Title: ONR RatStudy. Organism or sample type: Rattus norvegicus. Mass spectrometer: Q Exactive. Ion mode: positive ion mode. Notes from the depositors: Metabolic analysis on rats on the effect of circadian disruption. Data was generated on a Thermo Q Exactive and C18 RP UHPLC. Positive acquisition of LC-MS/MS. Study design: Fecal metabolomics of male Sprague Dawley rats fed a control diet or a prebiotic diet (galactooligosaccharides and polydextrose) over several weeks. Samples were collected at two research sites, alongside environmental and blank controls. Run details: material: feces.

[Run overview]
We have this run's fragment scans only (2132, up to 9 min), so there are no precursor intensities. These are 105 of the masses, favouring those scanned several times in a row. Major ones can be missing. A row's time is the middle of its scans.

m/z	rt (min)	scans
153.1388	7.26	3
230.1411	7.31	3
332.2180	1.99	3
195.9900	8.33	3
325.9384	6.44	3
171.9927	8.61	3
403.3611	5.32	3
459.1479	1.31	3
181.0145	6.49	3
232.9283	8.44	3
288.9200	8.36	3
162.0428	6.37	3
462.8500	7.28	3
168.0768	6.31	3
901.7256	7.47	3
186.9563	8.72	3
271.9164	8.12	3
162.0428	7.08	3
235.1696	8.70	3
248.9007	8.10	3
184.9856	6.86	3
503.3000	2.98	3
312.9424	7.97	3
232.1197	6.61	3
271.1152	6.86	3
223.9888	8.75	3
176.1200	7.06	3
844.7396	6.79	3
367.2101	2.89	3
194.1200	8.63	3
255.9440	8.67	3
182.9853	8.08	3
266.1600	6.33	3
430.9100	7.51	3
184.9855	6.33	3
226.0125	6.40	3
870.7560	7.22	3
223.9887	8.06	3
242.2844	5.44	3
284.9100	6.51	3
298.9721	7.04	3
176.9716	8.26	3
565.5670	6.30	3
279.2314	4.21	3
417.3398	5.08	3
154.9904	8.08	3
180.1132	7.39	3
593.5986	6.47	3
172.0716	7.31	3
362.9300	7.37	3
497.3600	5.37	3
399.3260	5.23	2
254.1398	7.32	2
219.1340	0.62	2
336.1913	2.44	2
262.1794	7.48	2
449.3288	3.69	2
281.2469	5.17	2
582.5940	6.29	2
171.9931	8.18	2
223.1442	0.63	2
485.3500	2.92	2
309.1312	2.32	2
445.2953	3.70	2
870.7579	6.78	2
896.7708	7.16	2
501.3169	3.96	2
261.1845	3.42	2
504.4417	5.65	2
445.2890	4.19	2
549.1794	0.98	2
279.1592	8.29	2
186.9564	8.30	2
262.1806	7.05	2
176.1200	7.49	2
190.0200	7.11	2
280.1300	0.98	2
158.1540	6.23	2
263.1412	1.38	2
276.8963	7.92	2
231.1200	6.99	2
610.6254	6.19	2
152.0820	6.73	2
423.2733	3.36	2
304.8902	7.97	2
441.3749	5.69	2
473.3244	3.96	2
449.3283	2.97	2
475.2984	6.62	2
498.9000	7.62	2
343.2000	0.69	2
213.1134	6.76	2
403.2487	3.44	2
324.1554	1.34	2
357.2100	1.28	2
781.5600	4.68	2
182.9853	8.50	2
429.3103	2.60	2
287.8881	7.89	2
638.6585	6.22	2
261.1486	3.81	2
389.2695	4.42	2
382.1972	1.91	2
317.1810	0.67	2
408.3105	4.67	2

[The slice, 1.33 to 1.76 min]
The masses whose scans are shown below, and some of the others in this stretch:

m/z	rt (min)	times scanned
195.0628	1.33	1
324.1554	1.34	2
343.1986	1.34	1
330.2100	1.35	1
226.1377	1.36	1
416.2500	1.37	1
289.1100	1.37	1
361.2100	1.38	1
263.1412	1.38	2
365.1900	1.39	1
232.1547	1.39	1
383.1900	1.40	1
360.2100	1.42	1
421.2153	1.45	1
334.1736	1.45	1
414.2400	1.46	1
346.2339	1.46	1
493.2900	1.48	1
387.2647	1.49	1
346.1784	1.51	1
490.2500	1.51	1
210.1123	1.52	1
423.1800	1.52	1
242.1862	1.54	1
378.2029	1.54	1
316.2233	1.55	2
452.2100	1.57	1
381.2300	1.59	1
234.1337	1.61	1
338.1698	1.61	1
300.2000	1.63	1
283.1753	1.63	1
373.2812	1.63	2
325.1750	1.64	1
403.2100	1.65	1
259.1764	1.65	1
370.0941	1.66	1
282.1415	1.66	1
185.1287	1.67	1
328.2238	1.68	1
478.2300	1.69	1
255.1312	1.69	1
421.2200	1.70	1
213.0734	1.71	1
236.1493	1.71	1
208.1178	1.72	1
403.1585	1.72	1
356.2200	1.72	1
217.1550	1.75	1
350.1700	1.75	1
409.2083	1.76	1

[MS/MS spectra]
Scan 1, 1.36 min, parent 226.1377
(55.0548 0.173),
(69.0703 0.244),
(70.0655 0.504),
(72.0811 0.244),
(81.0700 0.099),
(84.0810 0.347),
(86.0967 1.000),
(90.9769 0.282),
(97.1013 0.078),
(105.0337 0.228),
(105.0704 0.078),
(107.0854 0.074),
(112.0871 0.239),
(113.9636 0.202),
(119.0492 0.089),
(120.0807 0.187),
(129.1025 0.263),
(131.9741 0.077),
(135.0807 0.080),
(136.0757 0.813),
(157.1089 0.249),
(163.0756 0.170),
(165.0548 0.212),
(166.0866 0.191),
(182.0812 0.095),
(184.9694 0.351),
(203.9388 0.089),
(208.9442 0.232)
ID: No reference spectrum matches. Formula: undetermined. Fragments with one fitting formula: 120.0807 C8H10N+, 107.0854 C8H11+, 105.0704 C8H9+, 97.1013 C7H13+, 86.0967 C5H12N+, 84.0810 C5H10N+, 81.0700 C6H9+, 72.0811 C4H10N+, 70.0655 C4H8N+, 69.0703 C5H9+, 55.0548 C4H7+.

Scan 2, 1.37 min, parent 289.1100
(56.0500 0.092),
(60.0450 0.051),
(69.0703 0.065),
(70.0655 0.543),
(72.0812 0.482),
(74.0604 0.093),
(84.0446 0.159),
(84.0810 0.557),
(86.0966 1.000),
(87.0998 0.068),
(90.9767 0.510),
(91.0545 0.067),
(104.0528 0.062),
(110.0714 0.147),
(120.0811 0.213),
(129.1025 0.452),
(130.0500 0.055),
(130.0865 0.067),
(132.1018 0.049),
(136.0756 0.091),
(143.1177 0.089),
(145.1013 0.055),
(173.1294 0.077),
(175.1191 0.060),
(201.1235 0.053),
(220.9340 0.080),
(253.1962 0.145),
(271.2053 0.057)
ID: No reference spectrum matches. Formula: undetermined. Fragments with one fitting formula: 145.1013 C11H13+, 130.0500 C5H8NO3+, 120.0811 C8H10N+, 91.0545 C7H7+, 86.0966 C5H12N+, 84.0810 C5H10N+, 84.0446 C4H6NO+, 74.0604 C3H8NO+, 72.0812 C4H10N+, 70.0655 C4H8N+, 69.0703 C5H9+, 60.0450 C2H6NO+, 56.0500 C3H6N+.

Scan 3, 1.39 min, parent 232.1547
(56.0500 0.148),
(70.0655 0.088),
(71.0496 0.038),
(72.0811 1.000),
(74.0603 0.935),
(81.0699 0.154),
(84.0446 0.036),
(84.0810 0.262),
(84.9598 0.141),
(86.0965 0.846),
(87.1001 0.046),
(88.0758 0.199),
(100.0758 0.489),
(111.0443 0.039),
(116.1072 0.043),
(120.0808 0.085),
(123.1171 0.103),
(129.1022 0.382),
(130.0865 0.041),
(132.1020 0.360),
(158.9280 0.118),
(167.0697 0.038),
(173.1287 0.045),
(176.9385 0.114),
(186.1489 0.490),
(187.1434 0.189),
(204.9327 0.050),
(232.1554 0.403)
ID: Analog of Threonylleucine (CC(C)CC(NC(=O)C(N)C(C)O)C(=O)O); mass difference -0.9952, +CH -N. So [M+H]+ of C11H21NO4. Treat the relationship as a lead only.
Annotated peaks: 56.0500 C3H6N+; 70.0655 C4H8N+; 72.0811 C4H10N+; 74.0603 C3H8NO+; 81.0699 C6H9+; 84.0446 C4H6NO+; 84.0810 C5H10N+; 86.0965 C5H12N+; 120.0808 C8H10N+; 130.0865 C6H12NO2+; 132.1020 C6H14NO2+; 186.1489 C10H20NO2+; 232.1554 C11H22NO4+ (precursor)

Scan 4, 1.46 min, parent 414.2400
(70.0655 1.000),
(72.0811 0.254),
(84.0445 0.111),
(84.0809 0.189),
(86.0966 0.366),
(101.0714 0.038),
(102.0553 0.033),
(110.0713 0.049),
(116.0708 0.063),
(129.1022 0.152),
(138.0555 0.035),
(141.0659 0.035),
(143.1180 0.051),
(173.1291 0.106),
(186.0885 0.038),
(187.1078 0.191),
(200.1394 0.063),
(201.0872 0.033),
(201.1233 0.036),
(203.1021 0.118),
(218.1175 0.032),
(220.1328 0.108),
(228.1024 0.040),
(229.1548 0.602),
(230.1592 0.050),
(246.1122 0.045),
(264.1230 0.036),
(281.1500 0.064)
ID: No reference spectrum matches. Formula candidates: C23H32N3O4+, score 0.10. Fragments with one fitting formula: 116.0708 C5H10NO2+, 86.0966 C5H12N+, 84.0809 C5H10N+, 84.0445 C4H6NO+, 72.0811 C4H10N+, 70.0655 C4H8N+.

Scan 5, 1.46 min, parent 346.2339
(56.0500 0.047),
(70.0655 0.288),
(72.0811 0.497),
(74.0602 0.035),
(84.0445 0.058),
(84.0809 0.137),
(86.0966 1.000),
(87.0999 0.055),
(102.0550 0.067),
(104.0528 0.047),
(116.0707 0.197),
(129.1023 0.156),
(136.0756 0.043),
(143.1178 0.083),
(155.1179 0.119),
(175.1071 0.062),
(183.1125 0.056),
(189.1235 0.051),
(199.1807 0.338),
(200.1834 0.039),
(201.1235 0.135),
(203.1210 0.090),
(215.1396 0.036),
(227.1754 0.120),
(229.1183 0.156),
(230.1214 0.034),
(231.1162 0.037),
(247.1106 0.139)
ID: Ion C16H32N3O5+, likely [M+H]+ of C16H31N3O5; structure open.
Annotated peaks: 56.0500 C3H6N+; 70.0655 C4H8N+; 72.0811 C4H10N+; 84.0445 C4H6NO+; 84.0809 C5H10N+; 86.0966 C5H12N+; 102.0550 C4H8NO2+; 116.0707 C5H10NO2+; 129.1023 C6H13N2O+; 136.0756 C8H10NO+; 143.1178 C7H15N2O+; 155.1179 C8H15N2O+; 175.1071 C7H15N2O3+; 183.1125 C9H15N2O2+; 189.1235 C8H17N2O3+; 199.1807 C11H23N2O+; 201.1235 C9H17N2O3+; 227.1754 C12H23N2O2+; 229.1183 C10H17N2O4+

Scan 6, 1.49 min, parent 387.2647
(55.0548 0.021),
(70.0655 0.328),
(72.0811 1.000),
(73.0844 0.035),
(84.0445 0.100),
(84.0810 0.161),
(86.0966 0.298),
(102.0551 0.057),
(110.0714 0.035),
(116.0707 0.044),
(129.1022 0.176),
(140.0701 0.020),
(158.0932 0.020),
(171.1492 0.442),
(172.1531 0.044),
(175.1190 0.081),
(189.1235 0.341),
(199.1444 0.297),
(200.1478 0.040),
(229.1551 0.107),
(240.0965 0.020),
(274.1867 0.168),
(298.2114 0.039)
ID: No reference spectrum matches. Formula candidates: C23H35N2O3+, score 0.48. Fragments with one fitting formula: 102.0551 C4H8NO2+, 86.0966 C5H12N+, 84.0810 C5H10N+, 84.0445 C4H6NO+, 72.0811 C4H10N+, 70.0655 C4H8N+.

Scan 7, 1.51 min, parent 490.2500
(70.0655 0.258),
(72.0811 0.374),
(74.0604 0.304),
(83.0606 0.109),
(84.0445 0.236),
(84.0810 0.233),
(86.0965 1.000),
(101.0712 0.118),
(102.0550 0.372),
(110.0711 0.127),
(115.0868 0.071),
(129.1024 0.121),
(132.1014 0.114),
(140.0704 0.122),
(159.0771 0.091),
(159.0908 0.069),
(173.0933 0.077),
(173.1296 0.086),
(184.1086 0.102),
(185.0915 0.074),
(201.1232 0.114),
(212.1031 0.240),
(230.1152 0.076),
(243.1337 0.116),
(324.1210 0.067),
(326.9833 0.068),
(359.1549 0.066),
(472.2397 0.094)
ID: Ion formula probably C20H36N5O9+.
Annotated peaks: 70.0655 C4H8N+; 72.0811 C4H10N+; 74.0604 C3H8NO+; 83.0606 C4H7N2+; 84.0445 C4H6NO+; 84.0810 C5H10N+; 86.0965 C5H12N+; 101.0712 C4H9N2O+; 102.0550 C4H8NO2+; 110.0711 C5H8N3+; 115.0868 C5H11N2O+; 129.1024 C6H13N2O+; 132.1014 C6H14NO2+; 140.0704 C7H10NO2+; 159.0771 C6H11N2O3+; 159.0908 C10H11N2+; 173.1296 C8H17N2O2+; 184.1086 C8H14N3O2+; 185.0915 C8H13N2O3+; 201.1232 C9H17N2O3+; 212.1031 C9H14N3O3+; 243.1337 C11H19N2O4+; 359.1549 C14H23N4O7+; 472.2397 C20H34N5O8+

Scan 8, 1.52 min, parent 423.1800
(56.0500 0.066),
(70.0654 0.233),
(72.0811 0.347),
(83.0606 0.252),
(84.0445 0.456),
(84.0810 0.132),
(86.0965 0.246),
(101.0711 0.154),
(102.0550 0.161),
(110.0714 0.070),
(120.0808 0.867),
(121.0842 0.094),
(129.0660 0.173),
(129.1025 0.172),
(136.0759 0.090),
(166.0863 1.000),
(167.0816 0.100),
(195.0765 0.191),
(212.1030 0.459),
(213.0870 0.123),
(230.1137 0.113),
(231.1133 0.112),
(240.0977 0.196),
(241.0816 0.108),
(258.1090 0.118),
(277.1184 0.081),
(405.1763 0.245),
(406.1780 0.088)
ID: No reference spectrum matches. Formula: undetermined. Fragments with one fitting formula: 129.0660 C5H9N2O2+, 120.0808 C8H10N+, 102.0550 C4H8NO2+, 101.0711 C4H9N2O+, 86.0965 C5H12N+, 84.0810 C5H10N+, 84.0445 C4H6NO+, 83.0606 C4H7N2+, 72.0811 C4H10N+, 70.0654 C4H8N+, 56.0500 C3H6N+.

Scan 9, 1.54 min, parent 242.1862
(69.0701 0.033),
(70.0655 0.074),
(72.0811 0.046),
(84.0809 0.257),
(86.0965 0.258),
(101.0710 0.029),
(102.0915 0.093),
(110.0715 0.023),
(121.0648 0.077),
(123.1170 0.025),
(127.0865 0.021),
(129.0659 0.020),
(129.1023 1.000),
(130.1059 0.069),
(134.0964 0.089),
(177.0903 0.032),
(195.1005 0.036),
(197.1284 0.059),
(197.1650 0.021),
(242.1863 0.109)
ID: Composition C12H24N3O2+; not identified further.
Annotated peaks: 70.0655 C4H8N+; 72.0811 C4H10N+; 84.0809 C5H10N+; 86.0965 C5H12N+; 102.0915 C5H12NO+; 121.0648 C8H9O+; 129.1023 C6H13N2O+; 134.0964 C9H12N+; 197.1284 C10H17N2O2+; 242.1863 C12H24N3O2+ (precursor)
Possible structures (probability): isoleucyl-lysine, CCC(C)C(N)C(=O)NC(CCCCN)C(=O)O as [M+H-H2O]+: 9%; 3-(4-aminobutyl)-6-(2-methylpropyl)piperazine-2,5-dione, CC(C)CC1NC(=O)C(CCCCN)NC1=O as [M+H]+: 8%; none of these: 83%

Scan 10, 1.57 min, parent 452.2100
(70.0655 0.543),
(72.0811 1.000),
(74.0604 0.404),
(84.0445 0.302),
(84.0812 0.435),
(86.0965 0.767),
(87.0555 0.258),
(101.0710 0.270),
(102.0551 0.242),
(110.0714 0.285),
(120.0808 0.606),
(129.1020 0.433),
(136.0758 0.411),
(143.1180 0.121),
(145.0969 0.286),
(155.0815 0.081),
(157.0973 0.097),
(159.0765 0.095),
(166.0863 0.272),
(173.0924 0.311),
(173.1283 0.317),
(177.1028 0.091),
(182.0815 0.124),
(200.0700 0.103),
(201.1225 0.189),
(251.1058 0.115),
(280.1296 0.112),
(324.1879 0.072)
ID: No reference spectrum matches. Formula: undetermined. Fragments with one fitting formula: 159.0765 C6H11N2O3+, 145.0969 C6H13N2O2+, 120.0808 C8H10N+, 102.0551 C4H8NO2+, 101.0710 C4H9N2O+, 87.0555 C3H7N2O+, 86.0965 C5H12N+, 84.0812 C5H10N+, 84.0445 C4H6NO+, 74.0604 C3H8NO+, 72.0811 C4H10N+, 70.0655 C4H8N+.

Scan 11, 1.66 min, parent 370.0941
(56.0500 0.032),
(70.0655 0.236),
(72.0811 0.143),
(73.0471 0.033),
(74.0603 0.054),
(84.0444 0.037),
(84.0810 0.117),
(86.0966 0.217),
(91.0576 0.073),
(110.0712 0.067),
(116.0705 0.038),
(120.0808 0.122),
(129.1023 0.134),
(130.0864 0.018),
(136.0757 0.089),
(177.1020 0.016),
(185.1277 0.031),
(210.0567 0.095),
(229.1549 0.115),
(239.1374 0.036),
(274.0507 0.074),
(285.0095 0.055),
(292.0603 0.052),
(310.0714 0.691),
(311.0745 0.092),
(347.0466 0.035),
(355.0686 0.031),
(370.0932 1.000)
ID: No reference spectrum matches. Formula: undetermined. Fragments with one fitting formula: 120.0808 C8H10N+, 116.0705 C5H10NO2+, 86.0966 C5H12N+, 84.0810 C5H10N+, 84.0444 C4H6NO+, 74.0603 C3H8NO+, 72.0811 C4H10N+, 70.0655 C4H8N+.

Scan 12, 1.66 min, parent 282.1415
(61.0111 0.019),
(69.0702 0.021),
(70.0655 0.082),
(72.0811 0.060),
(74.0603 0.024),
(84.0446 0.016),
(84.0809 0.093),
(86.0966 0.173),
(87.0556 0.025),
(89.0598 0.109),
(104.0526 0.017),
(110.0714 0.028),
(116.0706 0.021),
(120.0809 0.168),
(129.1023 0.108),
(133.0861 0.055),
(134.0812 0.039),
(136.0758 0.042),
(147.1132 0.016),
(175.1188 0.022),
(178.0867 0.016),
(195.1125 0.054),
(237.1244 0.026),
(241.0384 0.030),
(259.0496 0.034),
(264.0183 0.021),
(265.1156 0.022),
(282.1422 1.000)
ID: Ion C11H21N3NaO4+, likely [M+Na]+ of C11H21N3O4; structure open. This ion alone may not settle the call.
Annotated peaks: 69.0702 C5H9+; 70.0655 C4H8N+; 72.0811 C4H10N+; 74.0603 C3H8NO+; 84.0446 C4H6NO+; 84.0809 C5H10N+; 86.0966 C5H12N+; 87.0556 C3H7N2O+; 89.0598 C4H9O2+; 110.0714 C5H8N3+; 116.0706 C5H10NO2+; 120.0809 C8H10N+; 129.1023 C6H13N2O+; 133.0861 C6H13O3+; 134.0812 C5H12NO3+; 136.0758 C8H10NO+; 147.1132 C6H15N2O2+; 178.0867 C10H12NO2+; 195.1125 C10H15N2O2+; 265.1156 C11H18N2NaO4+; 282.1422 C11H21N3NaO4+ (precursor)

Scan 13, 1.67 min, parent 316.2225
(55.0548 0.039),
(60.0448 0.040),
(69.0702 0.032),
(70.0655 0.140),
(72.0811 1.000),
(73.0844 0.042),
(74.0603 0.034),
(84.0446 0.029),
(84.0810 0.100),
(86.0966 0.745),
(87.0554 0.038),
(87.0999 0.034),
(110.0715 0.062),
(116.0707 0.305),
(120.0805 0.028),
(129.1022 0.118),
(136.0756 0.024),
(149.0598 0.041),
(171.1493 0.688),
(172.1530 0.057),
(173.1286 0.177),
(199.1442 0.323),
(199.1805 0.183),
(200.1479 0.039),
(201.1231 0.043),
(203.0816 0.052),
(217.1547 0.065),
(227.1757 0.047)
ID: Tentatively CC(C)C(N)C(=O)NC(C(=O)NC(C(=O)O)C(C)C)C(C)C or a related isomer (C15H29N3O4, [M+H]+). Class: Polypeptides.
Annotated peaks: 60.0448 C2H6NO+; 70.0655 C4H8N+; 72.0811 C4H10N+; 84.0810 C5H10N+; 86.0966 C5H12N+; 110.0715 C5H8N3+; 116.0707 C5H10NO2+; 129.1022 C6H13N2O+; 149.0598 C9H9O2+; 171.1493 C9H19N2O+; 173.1286 C8H17N2O2+; 199.1442 C10H19N2O2+; 199.1805 C11H23N2O+; 201.1231 C9H17N2O3+; 217.1547 C10H21N2O3+; 227.1757 C12H23N2O2+

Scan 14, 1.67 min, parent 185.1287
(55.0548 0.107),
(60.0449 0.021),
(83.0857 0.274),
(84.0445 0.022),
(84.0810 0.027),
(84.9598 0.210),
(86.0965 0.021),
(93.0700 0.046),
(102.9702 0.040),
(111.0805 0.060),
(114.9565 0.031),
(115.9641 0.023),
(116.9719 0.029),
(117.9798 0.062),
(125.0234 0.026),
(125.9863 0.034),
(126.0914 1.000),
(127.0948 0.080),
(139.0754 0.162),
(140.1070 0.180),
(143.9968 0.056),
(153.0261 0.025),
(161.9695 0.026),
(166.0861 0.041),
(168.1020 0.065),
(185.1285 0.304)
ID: Ion C9H17N2O2+, likely [M+H]+ of C9H16N2O2; structure open. This scan alone may not settle the call.
Annotated peaks: 55.0548 C4H7+; 83.0857 C6H11+; 93.0700 C7H9+; 111.0805 C7H11O+; 126.0914 C7H12NO+; 139.0754 C8H11O2+; 140.1070 C8H14NO+; 168.1020 C9H14NO2+; 185.1285 C9H17N2O2+ (precursor)

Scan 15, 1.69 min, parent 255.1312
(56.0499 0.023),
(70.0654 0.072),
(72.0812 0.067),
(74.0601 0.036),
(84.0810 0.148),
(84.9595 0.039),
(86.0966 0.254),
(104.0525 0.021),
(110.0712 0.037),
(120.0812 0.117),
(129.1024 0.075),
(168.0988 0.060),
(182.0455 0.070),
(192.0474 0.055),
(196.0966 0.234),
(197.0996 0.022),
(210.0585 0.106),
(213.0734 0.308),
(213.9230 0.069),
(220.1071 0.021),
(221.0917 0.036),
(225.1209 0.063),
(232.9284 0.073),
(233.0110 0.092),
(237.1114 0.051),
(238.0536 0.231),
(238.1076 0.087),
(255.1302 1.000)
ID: Ion formula probably C10H20N2NaO4+.

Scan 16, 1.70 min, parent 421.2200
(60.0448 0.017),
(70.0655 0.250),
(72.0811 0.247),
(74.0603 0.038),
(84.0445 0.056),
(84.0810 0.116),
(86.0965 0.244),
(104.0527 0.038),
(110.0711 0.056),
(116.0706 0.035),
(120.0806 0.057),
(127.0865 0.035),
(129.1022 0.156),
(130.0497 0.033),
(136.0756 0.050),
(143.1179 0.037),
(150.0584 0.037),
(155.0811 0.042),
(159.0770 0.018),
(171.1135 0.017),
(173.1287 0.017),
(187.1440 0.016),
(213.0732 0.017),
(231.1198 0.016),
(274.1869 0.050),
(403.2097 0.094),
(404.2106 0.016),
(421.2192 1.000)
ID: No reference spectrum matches. Formula candidates: C19H29N6O5+, score 0.44. Precursor loses H2O to 403.2097. Fragments with one fitting formula: 130.0497 C5H8NO3+, 120.0806 C8H10N+, 116.0706 C5H10NO2+, 110.0711 C5H8N3+, 86.0965 C5H12N+, 84.0810 C5H10N+, 84.0445 C4H6NO+, 74.0603 C3H8NO+, 72.0811 C4H10N+, 70.0655 C4H8N+, 60.0448 C2H6NO+.

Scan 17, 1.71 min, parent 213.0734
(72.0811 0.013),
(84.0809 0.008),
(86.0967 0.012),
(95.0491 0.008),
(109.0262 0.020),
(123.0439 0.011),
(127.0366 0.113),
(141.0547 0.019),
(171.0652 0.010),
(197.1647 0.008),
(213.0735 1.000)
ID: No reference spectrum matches. Formula: undetermined.

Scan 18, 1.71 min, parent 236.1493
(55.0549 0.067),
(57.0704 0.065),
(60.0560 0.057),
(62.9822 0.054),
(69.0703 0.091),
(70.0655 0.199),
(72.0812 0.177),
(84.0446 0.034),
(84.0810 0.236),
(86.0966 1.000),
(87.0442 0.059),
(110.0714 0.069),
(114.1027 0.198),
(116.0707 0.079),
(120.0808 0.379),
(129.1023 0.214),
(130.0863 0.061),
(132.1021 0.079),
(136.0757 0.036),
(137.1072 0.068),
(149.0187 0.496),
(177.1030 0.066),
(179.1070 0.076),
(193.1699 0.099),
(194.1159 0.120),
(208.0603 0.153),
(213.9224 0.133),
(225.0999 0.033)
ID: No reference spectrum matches. Formula: undetermined. Fragments with one fitting formula: 137.1072 C8H13N2+, 116.0707 C5H10NO2+, 87.0442 C4H7O2+, 86.0966 C5H12N+, 84.0810 C5H10N+, 72.0812 C4H10N+, 70.0655 C4H8N+, 69.0703 C5H9+, 57.0704 C4H9+, 55.0549 C4H7+.

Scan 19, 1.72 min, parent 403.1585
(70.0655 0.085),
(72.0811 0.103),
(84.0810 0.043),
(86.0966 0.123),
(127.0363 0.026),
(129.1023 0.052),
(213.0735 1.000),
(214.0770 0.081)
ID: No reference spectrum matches. Formula: undetermined. Fragments with one fitting formula: 86.0966 C5H12N+, 72.0811 C4H10N+, 70.0655 C4H8N+.

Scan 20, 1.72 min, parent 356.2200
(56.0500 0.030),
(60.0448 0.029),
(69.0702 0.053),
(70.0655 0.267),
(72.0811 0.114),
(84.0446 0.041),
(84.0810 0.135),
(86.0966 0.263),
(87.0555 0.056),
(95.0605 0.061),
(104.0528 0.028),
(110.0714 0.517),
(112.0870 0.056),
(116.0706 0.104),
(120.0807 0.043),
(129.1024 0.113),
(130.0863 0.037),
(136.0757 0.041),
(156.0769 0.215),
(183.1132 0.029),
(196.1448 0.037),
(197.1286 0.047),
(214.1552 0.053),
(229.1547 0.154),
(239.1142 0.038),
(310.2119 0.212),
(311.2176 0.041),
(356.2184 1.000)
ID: Ion formula probably C17H30N3O5+. This scan alone may not settle the call.
Annotated peaks: 56.0500 C3H6N+; 60.0448 C2H6NO+; 69.0702 C5H9+; 70.0655 C4H8N+; 72.0811 C4H10N+; 84.0446 C4H6NO+; 84.0810 C5H10N+; 86.0966 C5H12N+; 87.0555 C3H7N2O+; 95.0605 C5H7N2+; 110.0714 C5H8N3+; 112.0870 C5H10N3+; 116.0706 C5H10NO2+; 120.0807 C8H10N+; 129.1024 C6H13N2O+; 130.0863 C6H12NO2+; 136.0757 C8H10NO+; 156.0769 C6H10N3O2+; 183.1132 C9H15N2O2+; 196.1448 C10H18N3O+; 197.1286 C10H17N2O2+; 214.1552 C10H20N3O2+; 229.1547 C11H21N2O3+; 310.2119 C16H28N3O3+; 356.2184 C17H30N3O5+ (precursor)

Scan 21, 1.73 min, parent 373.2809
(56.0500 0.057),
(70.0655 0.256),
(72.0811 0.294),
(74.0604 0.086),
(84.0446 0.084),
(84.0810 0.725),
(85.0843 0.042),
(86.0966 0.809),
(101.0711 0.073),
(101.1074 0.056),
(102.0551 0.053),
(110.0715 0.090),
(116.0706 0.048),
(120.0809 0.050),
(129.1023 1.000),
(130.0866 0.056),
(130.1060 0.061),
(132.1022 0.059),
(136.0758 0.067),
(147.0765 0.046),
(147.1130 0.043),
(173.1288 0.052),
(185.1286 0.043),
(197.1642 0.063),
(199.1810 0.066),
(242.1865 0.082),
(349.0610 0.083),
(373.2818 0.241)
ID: Tentatively Lys-Ile-Leu, CCC(C)C(NC(=O)C(N)CCCCN)C(=O)NC(CC(C)C)C(=O)O or a related isomer (C18H36N4O4, [M+H]+).
Annotated peaks: 56.0500 C3H6N+; 70.0655 C4H8N+; 72.0811 C4H10N+; 74.0604 C3H8NO+; 84.0446 C4H6NO+; 84.0810 C5H10N+; 86.0966 C5H12N+; 101.0711 C4H9N2O+; 101.1074 C5H13N2+; 102.0551 C4H8NO2+; 110.0715 C5H8N3+; 116.0706 C5H10NO2+; 120.0809 C8H10N+; 129.1023 C6H13N2O+; 130.0866 C6H12NO2+; 132.1022 C6H14NO2+; 136.0758 C8H10NO+; 147.0765 C5H11N2O3+; 147.1130 C6H15N2O2+; 173.1288 C8H17N2O2+; 185.1286 C9H17N2O2+; 197.1642 C11H21N2O+; 199.1810 C11H23N2O+; 242.1865 C12H24N3O2+; 373.2818 C18H37N4O4+ (precursor)

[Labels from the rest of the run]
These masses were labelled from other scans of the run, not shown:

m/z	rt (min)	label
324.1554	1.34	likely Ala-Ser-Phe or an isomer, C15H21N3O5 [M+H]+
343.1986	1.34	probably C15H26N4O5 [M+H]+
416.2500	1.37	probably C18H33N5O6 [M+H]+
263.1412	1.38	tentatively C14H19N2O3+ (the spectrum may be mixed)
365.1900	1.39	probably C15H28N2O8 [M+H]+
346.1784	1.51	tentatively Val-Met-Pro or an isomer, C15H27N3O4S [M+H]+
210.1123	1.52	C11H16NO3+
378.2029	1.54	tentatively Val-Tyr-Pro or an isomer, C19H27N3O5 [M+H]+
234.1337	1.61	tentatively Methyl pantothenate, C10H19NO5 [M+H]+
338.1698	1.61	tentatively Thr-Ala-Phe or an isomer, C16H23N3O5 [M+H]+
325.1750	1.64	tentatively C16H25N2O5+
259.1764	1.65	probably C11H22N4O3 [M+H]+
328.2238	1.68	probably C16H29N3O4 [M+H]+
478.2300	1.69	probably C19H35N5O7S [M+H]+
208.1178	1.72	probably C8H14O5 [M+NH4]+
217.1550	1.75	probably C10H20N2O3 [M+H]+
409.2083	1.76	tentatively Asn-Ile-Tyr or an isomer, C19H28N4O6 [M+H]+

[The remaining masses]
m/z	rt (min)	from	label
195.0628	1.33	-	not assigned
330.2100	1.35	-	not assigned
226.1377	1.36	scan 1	not assigned
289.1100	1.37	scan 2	not assigned
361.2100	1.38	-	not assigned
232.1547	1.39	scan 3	probably C11H21NO4 [M+H]+
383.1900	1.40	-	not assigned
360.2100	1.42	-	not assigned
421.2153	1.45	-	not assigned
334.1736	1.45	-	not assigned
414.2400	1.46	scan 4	not assigned
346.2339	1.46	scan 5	probably C16H31N3O5 [M+H]+
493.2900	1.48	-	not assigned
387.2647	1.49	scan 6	not assigned
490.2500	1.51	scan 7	tentatively C20H36N5O9+
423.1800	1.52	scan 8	not assigned
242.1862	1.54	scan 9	C12H24N3O2+
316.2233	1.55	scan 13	tentatively CC(C)C(N)C(=O)NC(C(=O)NC(C(=O)O)C(C)C)C(C)C or an isomer, C15H29N3O4 [M+H]+
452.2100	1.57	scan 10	not assigned
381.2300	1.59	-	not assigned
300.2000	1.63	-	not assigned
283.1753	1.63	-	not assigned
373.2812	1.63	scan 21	tentatively Lys-Ile-Leu or an isomer, C18H36N4O4 [M+H]+
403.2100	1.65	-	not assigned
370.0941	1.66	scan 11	not assigned
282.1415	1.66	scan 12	probably C11H21N3O4 [M+Na]+
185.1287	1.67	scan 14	probably C9H16N2O2 [M+H]+
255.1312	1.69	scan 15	tentatively C10H20N2NaO4+
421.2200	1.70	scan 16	not assigned
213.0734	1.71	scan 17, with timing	probably [M+Na]+ of the molecule that gives 208.1178 (C8H14O5)
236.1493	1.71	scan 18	not assigned
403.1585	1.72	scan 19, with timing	probably [2M+Na]+ of the molecule that gives 208.1178 (C8H14O5)
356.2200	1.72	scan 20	tentatively C17H30N3O5+
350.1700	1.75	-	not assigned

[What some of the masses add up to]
- At 1.72 min, 3 masses probably come from one molecule, C8H14O5: 208.1178 [M+NH4]+, 213.0734 [M+Na]+ and 403.1585 [2M+Na]+.